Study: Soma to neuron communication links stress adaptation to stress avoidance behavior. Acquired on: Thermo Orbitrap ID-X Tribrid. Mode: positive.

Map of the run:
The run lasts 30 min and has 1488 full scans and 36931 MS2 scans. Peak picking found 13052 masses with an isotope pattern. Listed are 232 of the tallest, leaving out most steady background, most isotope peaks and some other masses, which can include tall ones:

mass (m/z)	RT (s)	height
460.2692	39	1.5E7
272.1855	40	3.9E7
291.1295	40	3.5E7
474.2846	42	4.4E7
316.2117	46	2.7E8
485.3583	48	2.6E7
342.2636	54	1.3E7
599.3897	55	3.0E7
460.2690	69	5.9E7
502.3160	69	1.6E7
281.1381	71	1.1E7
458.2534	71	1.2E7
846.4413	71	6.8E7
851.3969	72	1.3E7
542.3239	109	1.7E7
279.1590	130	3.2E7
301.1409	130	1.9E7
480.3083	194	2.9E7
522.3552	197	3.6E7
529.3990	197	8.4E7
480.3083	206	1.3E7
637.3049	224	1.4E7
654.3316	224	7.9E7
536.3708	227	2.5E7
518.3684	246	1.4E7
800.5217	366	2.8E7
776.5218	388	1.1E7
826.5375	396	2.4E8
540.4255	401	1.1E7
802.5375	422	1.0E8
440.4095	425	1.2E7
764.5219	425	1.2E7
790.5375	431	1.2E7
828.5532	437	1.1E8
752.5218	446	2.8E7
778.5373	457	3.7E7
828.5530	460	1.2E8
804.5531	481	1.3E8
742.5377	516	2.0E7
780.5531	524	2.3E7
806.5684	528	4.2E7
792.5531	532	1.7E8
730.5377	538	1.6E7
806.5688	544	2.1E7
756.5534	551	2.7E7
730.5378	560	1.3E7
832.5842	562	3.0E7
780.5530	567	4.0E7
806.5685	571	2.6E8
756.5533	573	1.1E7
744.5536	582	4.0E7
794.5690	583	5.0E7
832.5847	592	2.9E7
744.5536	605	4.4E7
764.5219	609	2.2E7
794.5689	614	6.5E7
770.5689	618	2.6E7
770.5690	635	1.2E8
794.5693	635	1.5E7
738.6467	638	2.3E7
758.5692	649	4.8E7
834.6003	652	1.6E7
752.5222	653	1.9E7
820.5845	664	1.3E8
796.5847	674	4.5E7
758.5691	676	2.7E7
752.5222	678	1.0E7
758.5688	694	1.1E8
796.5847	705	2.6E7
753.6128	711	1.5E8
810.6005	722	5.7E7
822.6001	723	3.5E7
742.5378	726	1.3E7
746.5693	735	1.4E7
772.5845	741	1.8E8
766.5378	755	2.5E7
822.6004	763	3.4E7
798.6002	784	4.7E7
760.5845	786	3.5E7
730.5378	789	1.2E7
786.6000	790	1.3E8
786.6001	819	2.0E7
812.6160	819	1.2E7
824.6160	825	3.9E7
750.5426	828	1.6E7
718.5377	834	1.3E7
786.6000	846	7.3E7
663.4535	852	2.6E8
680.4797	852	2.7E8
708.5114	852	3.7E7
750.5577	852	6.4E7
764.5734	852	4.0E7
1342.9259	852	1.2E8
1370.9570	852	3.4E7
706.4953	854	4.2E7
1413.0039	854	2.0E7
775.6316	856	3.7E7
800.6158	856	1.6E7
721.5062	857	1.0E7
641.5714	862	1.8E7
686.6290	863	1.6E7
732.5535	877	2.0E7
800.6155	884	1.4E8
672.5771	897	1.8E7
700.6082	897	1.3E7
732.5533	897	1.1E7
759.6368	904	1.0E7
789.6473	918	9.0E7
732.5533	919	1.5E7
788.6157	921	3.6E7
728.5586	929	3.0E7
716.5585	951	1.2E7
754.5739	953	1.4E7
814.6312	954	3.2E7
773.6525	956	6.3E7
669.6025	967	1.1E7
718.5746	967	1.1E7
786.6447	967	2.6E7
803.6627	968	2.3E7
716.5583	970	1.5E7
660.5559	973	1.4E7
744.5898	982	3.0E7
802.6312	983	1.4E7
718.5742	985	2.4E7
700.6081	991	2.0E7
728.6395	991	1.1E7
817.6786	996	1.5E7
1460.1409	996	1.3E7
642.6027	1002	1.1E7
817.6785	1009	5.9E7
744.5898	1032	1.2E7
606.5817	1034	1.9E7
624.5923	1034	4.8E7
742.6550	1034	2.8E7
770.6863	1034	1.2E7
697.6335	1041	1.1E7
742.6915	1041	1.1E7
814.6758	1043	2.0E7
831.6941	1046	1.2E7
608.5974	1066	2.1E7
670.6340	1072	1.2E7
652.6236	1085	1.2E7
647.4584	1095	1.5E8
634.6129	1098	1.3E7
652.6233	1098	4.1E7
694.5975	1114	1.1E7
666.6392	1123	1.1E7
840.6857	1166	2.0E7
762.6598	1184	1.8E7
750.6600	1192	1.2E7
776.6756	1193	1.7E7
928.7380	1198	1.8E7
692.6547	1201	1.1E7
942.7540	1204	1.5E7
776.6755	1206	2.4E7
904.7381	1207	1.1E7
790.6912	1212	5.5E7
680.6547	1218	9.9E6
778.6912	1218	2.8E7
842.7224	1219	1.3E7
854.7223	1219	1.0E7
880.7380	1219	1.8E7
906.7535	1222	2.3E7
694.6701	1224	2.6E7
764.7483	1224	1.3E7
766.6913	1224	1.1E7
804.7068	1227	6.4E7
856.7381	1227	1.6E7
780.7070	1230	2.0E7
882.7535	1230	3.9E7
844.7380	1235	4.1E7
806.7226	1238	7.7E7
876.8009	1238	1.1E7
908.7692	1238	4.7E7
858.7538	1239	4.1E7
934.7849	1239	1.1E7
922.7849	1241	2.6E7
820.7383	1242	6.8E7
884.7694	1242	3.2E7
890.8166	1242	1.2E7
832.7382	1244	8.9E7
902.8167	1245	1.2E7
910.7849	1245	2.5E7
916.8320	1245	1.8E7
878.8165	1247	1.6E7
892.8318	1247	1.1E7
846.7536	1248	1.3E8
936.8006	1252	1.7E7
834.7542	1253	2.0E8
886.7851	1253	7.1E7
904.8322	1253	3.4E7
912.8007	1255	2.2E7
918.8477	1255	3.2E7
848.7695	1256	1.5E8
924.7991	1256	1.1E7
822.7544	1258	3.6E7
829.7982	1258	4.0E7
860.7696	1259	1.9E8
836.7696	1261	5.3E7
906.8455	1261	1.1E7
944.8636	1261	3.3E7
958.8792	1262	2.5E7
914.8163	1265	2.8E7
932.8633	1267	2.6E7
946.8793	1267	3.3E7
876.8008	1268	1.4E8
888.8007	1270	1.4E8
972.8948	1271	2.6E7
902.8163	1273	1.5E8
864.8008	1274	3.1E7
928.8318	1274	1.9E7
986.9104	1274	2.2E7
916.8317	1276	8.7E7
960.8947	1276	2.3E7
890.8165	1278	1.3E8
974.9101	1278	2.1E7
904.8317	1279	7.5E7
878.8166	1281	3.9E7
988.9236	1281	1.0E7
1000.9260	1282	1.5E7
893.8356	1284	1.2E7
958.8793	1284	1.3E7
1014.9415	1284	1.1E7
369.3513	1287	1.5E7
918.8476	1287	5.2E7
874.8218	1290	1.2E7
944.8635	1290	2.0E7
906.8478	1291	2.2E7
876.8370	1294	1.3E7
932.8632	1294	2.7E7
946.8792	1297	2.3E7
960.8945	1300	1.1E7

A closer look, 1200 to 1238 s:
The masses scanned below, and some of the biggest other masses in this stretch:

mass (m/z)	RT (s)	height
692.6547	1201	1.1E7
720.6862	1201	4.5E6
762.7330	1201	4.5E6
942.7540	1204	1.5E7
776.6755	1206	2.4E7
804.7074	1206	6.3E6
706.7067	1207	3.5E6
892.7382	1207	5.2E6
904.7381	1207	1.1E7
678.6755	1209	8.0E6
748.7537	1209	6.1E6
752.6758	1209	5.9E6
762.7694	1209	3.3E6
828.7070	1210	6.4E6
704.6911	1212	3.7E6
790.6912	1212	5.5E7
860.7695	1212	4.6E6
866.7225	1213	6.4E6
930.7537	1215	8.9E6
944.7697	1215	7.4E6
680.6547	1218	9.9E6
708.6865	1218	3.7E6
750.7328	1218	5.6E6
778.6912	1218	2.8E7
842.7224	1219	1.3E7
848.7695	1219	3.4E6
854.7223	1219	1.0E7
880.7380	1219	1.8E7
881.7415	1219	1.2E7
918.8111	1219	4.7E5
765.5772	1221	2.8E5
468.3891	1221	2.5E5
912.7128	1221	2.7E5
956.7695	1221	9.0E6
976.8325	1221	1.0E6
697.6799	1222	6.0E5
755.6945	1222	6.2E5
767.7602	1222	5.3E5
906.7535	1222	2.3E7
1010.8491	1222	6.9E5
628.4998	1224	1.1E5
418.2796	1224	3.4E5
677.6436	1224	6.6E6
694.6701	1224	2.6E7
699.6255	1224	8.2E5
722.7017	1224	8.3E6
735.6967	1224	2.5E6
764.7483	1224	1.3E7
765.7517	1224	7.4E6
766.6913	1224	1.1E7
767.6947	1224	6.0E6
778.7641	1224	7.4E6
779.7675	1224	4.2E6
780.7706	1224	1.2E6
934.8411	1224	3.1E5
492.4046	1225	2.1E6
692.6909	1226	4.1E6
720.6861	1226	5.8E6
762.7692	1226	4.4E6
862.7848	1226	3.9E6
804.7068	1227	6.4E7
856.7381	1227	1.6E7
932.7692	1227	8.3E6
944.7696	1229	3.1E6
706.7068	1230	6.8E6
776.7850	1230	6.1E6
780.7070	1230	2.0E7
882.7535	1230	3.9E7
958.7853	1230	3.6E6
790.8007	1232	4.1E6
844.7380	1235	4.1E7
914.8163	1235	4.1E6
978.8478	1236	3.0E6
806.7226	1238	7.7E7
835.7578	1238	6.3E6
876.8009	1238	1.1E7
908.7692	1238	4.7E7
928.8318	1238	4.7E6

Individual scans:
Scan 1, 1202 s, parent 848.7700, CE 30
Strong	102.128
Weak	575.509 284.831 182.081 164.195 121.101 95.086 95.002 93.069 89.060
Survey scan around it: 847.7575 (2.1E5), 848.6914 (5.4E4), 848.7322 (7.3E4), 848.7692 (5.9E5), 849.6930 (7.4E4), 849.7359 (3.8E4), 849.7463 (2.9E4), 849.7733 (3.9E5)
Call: Ion formula C53H102NO6+; adduct and structure open. Estimated probability 0.92. Likely class: Glycerolipids.
Annotated peaks:
m/z 93.069 C7H9+
m/z 95.086 C7H11+
m/z 121.101 C9H13+
m/z 182.081 C9H12NO3+

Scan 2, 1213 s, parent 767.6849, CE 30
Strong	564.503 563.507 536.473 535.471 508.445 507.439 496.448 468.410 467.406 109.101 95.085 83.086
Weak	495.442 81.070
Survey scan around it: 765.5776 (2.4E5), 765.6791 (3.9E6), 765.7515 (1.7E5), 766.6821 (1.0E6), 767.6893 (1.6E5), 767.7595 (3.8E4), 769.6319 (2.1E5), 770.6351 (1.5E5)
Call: Low-mass fragments fit 109.101 C8H13+, 95.085 C7H11+, 83.086 C6H11+, 81.070 C6H9+. No confident formula. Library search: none.

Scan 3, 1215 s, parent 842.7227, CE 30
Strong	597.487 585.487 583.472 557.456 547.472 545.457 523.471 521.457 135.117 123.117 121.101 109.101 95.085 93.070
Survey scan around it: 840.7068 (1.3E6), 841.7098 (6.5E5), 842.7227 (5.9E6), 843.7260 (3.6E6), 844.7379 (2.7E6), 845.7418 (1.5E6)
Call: Ion formula C53H96NO6+; adduct and structure open. Estimated probability 0.99. Likely class: Glycerolipids.
Annotated peaks:
m/z 93.070 C7H9+
m/z 95.085 C7H11+
m/z 109.101 C8H13+
m/z 121.101 C9H13+
m/z 123.117 C9H15+
m/z 135.117 C10H15+
m/z 521.457 C36H59NO+•
m/z 523.471 C33H63O4+
m/z 545.457 C35H61O4+
m/z 547.472 C35H63O4+
m/z 557.456 C36H61O4+
m/z 583.472 C38H63O4+
m/z 585.487 C38H65O4+
m/z 597.487 C39H65O4+

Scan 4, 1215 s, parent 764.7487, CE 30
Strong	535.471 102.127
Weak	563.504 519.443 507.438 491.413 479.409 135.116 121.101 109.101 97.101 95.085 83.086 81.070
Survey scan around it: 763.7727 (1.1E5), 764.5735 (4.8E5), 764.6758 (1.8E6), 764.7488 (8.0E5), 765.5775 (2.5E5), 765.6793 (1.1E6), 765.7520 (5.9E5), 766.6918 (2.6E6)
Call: Tentative composition C49H98NO4+. Estimated probability 0.52. The spectrum may be mixed.
Annotated peaks:
m/z 81.070 C6H9+
m/z 83.086 C6H11+
m/z 95.085 C7H11+
m/z 97.101 C7H13+
m/z 109.101 C8H13+
m/z 121.101 C9H13+
m/z 135.116 C10H15+

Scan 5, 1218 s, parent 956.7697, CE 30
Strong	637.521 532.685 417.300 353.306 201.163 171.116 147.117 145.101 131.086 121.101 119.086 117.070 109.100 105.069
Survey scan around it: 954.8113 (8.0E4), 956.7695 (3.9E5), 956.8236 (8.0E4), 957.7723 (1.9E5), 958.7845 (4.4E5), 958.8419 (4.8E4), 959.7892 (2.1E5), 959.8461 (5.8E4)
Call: Ion formula C62H102NO6+; adduct and structure open. Estimated probability 0.99. Likely class: Glycerolipids.
Annotated peaks:
m/z 109.100 C8H13+
m/z 117.070 C9H9+
m/z 119.086 C9H11+
m/z 121.101 C9H13+
m/z 131.086 C10H11+
m/z 145.101 C11H13+
m/z 147.117 C11H15+
m/z 171.116 C13H15+
m/z 201.163 C15H21+
m/z 353.306 C25H39N+•
m/z 417.300 C26H41O4+
m/z 637.521 C45H67NO+•

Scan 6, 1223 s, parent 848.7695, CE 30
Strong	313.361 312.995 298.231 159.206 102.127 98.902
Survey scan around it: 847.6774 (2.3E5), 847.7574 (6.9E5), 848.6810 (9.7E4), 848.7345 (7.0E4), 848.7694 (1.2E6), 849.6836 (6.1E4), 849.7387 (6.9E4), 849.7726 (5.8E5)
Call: Tentative composition C53H102NO6+.

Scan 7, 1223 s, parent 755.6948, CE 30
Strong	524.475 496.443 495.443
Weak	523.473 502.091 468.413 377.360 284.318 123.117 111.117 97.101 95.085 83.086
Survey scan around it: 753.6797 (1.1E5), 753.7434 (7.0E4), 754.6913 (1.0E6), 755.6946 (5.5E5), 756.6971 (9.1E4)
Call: Tentative composition C46H92NO6+. The selected precursor is its M+1 isotope peak.

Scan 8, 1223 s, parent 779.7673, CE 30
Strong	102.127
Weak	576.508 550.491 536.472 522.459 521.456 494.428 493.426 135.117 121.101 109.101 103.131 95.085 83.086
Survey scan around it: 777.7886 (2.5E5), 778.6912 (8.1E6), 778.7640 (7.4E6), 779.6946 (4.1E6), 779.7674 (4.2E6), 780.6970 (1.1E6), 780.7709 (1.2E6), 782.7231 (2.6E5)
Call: Tentative composition C50H100NO4+. The selected precursor is its M+1 isotope peak. Estimated probability 0.74. The spectrum may be mixed.

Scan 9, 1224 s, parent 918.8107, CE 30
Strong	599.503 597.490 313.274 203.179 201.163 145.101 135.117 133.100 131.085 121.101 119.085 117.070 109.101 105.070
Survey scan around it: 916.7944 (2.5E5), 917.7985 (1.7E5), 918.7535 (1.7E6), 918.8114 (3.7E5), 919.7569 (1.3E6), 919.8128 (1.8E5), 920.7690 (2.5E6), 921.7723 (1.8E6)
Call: Tentative composition C57H108NO7+. The spectrum may be mixed.
Annotated peaks:
m/z 105.070 C8H9+
m/z 109.101 C8H13+
m/z 117.070 C9H9+
m/z 119.085 C9H11+
m/z 121.101 C9H13+
m/z 131.085 C10H11+
m/z 133.100 C10H13+
m/z 135.117 C10H15+
m/z 145.101 C11H13+
m/z 201.163 C15H21+
m/z 203.179 C15H23+
m/z 313.274 C19H37O3+

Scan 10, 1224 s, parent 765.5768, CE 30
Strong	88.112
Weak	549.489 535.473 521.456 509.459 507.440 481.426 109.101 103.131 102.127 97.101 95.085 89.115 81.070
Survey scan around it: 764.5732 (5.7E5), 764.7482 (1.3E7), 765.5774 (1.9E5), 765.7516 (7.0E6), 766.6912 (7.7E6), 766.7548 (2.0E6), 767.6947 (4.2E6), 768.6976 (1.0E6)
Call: Low-mass fragments fit 102.127 C6H16N+, 88.112 C5H14N+. No confident formula. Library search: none. The spectrum may be mixed.

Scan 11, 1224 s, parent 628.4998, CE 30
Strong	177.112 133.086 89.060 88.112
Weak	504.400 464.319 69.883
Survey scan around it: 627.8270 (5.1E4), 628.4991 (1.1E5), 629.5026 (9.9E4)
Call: Low-mass fragments fit 133.086 C6H13O3+, 89.060 C4H9O2+, 88.112 C5H14N+. No confident formula. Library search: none.

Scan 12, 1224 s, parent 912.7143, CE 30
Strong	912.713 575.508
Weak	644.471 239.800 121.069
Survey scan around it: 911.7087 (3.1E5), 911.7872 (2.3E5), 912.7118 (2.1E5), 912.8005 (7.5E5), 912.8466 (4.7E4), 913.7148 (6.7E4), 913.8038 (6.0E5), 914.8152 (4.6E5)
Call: Ion formula C58H96NaO6+; adduct and structure open. The selected precursor is its M+1 isotope peak. The spectrum may be mixed.

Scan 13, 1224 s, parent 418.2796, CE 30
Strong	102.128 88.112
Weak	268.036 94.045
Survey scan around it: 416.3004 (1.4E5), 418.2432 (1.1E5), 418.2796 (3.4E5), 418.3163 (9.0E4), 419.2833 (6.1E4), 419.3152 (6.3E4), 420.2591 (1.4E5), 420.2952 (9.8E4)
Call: Tentative composition C21H40NO7+. This scan alone may not settle the call. Estimated probability 0.76.
Annotated peaks:
m/z 88.112 C5H14N+
m/z 102.128 C6H16N+

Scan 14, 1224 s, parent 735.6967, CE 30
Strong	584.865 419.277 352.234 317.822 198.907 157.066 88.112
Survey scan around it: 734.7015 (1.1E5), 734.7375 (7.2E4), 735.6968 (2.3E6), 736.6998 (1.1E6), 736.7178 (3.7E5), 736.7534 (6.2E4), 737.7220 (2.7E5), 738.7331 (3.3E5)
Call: Ion formula C46H91N2O4+; adduct and structure open. Another ion of the same compound would help confirm this. Some main peaks are unassigned, so the spectrum may be mixed.

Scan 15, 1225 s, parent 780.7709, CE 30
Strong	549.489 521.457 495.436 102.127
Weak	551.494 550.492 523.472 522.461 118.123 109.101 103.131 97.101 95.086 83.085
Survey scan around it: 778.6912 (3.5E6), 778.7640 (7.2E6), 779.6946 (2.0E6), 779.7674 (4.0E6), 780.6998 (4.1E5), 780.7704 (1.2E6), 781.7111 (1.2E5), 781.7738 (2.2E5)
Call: Tentative composition C50H100NO4+. The selected precursor is its M+2 isotope peak.

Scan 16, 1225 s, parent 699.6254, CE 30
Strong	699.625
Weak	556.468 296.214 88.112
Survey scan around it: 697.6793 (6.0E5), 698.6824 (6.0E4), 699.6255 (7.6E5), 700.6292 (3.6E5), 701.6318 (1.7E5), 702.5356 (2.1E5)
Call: Ion formula C44H84NaO4+; adduct and structure open. Another ion of the same compound would help confirm this.

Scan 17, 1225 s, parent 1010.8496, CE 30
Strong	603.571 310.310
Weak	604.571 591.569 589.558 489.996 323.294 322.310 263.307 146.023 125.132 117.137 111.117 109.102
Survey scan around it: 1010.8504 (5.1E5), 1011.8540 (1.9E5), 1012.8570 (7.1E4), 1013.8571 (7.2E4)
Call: Low-mass fragments fit 125.132 C9H17+, 111.117 C8H15+. No confident formula. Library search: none.

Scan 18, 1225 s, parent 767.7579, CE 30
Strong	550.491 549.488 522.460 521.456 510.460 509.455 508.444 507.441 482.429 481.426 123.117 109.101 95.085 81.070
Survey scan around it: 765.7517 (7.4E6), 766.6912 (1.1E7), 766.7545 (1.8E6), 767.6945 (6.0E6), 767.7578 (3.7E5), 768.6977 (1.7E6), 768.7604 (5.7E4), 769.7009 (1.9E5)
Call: Tentative composition C48H99N2O4+. Another ion of the same compound would help confirm this. Some main peaks are unassigned, so the spectrum may be mixed. The spectrum may be mixed.

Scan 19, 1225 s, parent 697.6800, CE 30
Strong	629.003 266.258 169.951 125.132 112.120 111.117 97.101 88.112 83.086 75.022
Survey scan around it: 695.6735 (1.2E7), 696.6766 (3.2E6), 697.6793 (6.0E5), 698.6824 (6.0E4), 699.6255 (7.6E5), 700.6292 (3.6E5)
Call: Tentative composition C43H89N2O4+. Another ion of the same compound would help confirm this. Estimated probability 0.82.
Annotated peaks:
m/z 83.086 C6H11+
m/z 88.112 C5H14N+
m/z 97.101 C7H13+
m/z 111.117 C8H15+
m/z 125.132 C9H17+

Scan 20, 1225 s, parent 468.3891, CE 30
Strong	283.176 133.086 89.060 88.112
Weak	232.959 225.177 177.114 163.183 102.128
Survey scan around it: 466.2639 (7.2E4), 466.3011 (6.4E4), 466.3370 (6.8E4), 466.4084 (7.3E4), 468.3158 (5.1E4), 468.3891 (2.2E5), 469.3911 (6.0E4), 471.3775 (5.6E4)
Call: Tentative composition C24H54NO7+. Estimated probability 0.77. Likely class: Organooxygen compounds.

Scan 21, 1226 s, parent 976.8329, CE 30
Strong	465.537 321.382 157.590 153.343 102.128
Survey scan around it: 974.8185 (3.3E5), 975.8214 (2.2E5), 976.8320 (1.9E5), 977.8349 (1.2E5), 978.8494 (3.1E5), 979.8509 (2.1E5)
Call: Tentative composition C63H110NO6+. Some main peaks are unassigned, so the spectrum may be mixed.

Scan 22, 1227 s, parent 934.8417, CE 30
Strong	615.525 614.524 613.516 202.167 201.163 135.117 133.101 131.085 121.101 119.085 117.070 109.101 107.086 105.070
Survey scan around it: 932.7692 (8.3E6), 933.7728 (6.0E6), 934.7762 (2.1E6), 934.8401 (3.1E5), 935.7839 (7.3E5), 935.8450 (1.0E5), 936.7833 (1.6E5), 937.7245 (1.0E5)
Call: Low-mass fragments fit 133.101 C10H13+, 131.085 C10H11+, 121.101 C9H13+, 119.085 C9H11+, 117.070 C9H9+, 109.101 C8H13+, 107.086 C8H11+, 105.070 C8H9+. No confident formula. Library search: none. The spectrum may be mixed.

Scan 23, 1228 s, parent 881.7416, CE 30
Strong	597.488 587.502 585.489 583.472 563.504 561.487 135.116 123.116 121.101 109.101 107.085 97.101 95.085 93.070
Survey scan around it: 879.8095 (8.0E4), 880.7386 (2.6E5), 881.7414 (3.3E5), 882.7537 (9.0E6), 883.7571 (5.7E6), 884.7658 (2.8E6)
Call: Tentative composition C56H98NO6+.

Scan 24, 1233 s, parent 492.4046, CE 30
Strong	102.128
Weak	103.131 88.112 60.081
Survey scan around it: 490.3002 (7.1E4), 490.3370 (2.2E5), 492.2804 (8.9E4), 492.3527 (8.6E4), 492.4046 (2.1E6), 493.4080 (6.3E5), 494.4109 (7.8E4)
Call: Tentative composition C30H54NO4+. Estimated probability 0.64.
Annotated peaks:
m/z 88.112 C5H14N+
m/z 102.128 C6H16N+

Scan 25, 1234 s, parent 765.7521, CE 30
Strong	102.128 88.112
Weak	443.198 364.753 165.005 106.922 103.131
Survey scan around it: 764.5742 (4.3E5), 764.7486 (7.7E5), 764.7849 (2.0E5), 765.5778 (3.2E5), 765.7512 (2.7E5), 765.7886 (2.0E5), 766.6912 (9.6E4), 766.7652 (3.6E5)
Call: Low-mass fragments fit 102.128 C6H16N+, 88.112 C5H14N+. No confident formula. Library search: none. The spectrum may be mixed.

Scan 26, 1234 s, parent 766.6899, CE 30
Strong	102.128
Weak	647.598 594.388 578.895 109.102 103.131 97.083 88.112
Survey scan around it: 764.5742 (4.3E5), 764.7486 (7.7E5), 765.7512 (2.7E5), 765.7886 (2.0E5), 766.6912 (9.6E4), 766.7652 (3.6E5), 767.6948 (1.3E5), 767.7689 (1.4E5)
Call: Low-mass fragments fit 102.128 C6H16N+, 88.112 C5H14N+. No confident formula. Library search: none. The spectrum may be mixed.

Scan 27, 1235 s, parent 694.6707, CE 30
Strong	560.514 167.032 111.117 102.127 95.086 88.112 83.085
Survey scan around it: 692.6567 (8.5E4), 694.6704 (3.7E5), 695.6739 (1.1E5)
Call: Comes out with scan 16, and together they fit one molecule, C44H84O4, as [M+Na]+ there and [M+NH4]+ here. That would make the ion C44H88NO4+.
Annotated peaks:
m/z 83.085 C6H11+
m/z 95.086 C7H11+
m/z 111.117 C8H15+

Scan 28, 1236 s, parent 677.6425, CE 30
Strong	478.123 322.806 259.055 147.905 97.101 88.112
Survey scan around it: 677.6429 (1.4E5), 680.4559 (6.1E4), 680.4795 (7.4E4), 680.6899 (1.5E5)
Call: Comes out with scan 16, and the two masses fit one molecule, C44H84O4, as [M+Na]+ there and [M+H]+ here. The ion is then C44H85O4+.

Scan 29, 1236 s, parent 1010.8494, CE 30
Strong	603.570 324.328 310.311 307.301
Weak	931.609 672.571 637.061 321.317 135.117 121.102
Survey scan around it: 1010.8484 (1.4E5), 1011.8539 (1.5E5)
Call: Tentative composition C60H117NO8P+. This scan alone may not settle the call.

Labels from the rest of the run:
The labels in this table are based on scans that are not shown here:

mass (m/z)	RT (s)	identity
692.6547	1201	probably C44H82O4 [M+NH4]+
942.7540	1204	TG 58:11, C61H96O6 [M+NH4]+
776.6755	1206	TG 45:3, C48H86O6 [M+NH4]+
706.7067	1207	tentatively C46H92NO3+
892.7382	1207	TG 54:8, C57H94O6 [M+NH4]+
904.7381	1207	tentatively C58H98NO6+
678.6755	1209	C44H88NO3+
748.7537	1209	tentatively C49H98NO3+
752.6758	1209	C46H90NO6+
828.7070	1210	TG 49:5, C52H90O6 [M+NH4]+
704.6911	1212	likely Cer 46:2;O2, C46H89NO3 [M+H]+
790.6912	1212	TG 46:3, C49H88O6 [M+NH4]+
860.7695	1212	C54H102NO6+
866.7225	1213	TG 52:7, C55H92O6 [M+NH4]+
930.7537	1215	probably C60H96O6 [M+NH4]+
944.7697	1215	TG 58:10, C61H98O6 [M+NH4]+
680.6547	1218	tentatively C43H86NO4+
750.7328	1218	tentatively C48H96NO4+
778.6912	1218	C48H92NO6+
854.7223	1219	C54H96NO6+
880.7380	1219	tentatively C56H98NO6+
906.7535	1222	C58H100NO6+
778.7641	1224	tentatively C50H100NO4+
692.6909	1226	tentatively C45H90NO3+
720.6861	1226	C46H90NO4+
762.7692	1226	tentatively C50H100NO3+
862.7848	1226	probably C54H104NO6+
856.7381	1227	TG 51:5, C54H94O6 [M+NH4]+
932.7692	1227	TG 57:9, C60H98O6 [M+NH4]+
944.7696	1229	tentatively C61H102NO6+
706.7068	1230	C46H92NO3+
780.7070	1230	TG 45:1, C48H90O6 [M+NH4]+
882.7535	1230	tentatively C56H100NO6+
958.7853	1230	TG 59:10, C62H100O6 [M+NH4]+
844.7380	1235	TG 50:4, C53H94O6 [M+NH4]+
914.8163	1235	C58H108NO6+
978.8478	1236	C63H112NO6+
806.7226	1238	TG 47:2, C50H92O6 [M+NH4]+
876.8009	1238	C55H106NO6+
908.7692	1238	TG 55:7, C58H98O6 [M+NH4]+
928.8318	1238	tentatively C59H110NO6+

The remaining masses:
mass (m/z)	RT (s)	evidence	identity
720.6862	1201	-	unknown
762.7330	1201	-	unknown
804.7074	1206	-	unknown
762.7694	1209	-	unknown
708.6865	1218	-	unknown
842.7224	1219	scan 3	C53H96NO6+
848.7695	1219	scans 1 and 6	C53H102NO6+
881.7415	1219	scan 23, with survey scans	probably an isotope peak of 880.7380
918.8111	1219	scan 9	tentatively C57H108NO7+ (the spectrum may be mixed)
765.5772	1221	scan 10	unknown
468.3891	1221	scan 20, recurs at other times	tentatively C24H54NO7+ (perhaps background, or a peak's tail)
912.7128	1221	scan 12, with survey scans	probably an isotope peak of 911.7090
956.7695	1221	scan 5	C62H102NO6+
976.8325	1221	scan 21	tentatively C63H110NO6+ (the spectrum may be mixed)
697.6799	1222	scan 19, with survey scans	probably an isotope peak of 694.6701, and not the ion that its scan alone suggests
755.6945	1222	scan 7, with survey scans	probably an isotope peak of 754.6914
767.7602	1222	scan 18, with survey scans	probably an isotope peak of 764.7483, and not the ion that its scan alone suggests
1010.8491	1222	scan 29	tentatively C60H117NO8P+
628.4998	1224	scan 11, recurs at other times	unknown (perhaps background, or a peak's tail)
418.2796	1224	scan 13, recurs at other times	tentatively C21H40NO7+ (perhaps background, or a peak's tail)
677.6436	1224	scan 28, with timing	probably [M+H]+ of the molecule that gives 694.6701 (tentatively C44H84O4)
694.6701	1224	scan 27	tentatively C44H88NO4+, which with 677.6436 and 699.6255 fits [M+NH4]+ of C44H84O4
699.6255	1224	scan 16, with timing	probably [M+Na]+ of the molecule that gives 694.6701 (tentatively C44H84O4)
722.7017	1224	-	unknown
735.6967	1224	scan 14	probably C46H91N2O4+ (the spectrum may be mixed)
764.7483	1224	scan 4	tentatively C49H98NO4+ (the spectrum may be mixed)
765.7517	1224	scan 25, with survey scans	probably an isotope peak of 764.7483
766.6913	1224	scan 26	unknown
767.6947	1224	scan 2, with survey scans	probably an isotope peak of 766.6913
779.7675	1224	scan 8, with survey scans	probably an isotope peak of 778.7641
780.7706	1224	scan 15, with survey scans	probably an isotope peak of 778.7641
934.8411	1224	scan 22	unknown
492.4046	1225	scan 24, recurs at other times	tentatively C30H54NO4+ (perhaps background, or a peak's tail)
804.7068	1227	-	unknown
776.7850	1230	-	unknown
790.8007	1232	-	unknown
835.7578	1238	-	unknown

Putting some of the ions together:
- At 1224 s, 3 masses probably come from one molecule, C44H84O4: 694.6701 [M+NH4]+, 677.6436 [M+H]+ and 699.6255 [M+Na]+.